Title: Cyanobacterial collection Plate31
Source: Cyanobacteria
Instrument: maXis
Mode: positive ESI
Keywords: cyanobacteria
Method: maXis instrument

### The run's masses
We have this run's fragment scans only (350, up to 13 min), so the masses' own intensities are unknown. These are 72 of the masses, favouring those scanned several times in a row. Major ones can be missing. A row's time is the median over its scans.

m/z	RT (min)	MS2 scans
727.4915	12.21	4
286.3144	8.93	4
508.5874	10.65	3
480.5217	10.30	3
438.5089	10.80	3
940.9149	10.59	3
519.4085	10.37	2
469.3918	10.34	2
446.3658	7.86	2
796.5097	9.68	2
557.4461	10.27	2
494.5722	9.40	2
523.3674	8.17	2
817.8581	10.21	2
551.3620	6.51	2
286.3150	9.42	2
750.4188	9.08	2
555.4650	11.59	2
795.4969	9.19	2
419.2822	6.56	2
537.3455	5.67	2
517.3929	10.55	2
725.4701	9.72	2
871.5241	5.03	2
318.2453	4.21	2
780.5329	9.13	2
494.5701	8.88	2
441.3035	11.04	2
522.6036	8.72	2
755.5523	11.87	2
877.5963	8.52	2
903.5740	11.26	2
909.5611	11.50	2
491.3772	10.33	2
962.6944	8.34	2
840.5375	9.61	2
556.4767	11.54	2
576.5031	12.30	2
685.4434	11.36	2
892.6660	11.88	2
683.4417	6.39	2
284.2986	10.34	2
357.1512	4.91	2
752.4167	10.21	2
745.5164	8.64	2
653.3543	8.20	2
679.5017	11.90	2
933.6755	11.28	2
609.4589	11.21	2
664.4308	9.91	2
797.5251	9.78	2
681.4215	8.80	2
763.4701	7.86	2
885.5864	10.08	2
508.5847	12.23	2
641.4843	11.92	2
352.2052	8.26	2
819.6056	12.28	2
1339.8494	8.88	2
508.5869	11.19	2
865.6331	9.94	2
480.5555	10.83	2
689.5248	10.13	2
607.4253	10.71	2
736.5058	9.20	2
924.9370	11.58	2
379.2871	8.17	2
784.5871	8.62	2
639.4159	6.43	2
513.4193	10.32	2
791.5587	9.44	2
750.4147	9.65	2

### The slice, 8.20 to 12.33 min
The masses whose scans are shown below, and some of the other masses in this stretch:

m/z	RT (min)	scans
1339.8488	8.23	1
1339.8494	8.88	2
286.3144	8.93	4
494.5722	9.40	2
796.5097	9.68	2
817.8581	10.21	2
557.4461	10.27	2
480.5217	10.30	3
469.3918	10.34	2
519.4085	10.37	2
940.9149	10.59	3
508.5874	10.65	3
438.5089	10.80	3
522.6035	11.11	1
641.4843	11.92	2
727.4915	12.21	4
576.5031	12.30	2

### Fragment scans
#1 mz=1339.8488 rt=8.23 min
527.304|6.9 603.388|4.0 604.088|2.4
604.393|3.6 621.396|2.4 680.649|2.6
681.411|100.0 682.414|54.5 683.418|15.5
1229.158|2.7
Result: The ion is C84H116NaO12+. Some main peaks are unassigned, so the spectrum may be mixed.

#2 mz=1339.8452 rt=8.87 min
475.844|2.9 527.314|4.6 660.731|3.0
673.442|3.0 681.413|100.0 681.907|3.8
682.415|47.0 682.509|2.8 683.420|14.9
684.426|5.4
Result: The ion is C84H116NaO12+. Some main peaks are unassigned, so the spectrum may be mixed.

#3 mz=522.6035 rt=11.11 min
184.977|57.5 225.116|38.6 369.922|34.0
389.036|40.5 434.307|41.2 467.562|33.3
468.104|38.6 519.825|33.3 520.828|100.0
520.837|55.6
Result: Likely inorganic or metal-containing ion.

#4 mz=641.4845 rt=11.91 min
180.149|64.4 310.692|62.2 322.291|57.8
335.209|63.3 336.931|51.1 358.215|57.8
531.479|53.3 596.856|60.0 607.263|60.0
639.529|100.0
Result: Ion formula probably C40H65O6+. A better scan would help confirm this.

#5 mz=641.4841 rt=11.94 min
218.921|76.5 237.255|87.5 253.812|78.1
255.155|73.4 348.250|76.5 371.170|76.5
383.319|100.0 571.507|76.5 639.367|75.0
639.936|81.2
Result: Ion formula probably C40H65O6+. A better scan would help confirm this.

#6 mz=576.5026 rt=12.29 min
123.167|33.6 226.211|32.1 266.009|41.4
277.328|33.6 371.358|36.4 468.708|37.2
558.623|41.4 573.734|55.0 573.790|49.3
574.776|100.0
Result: Likely inorganic or metal-containing ion.

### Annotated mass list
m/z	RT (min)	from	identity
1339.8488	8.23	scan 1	probably C84H116NaO12+ (the spectrum may be mixed)
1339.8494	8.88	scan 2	probably C84H116NaO12+ (the spectrum may be mixed)
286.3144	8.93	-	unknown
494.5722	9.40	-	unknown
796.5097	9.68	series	probably an ethoxylated polymer, in a series with steps of C2H4O
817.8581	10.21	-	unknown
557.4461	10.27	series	probably an ethoxylated polymer, in a series with steps of C2H4O
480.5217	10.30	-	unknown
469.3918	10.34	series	probably an ethoxylated polymer, in a series with steps of C2H4O
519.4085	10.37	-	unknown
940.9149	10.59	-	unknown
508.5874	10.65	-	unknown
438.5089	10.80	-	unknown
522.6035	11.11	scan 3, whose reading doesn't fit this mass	unknown
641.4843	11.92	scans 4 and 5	tentatively C40H65O6+
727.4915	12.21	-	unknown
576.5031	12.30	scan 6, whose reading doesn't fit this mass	unknown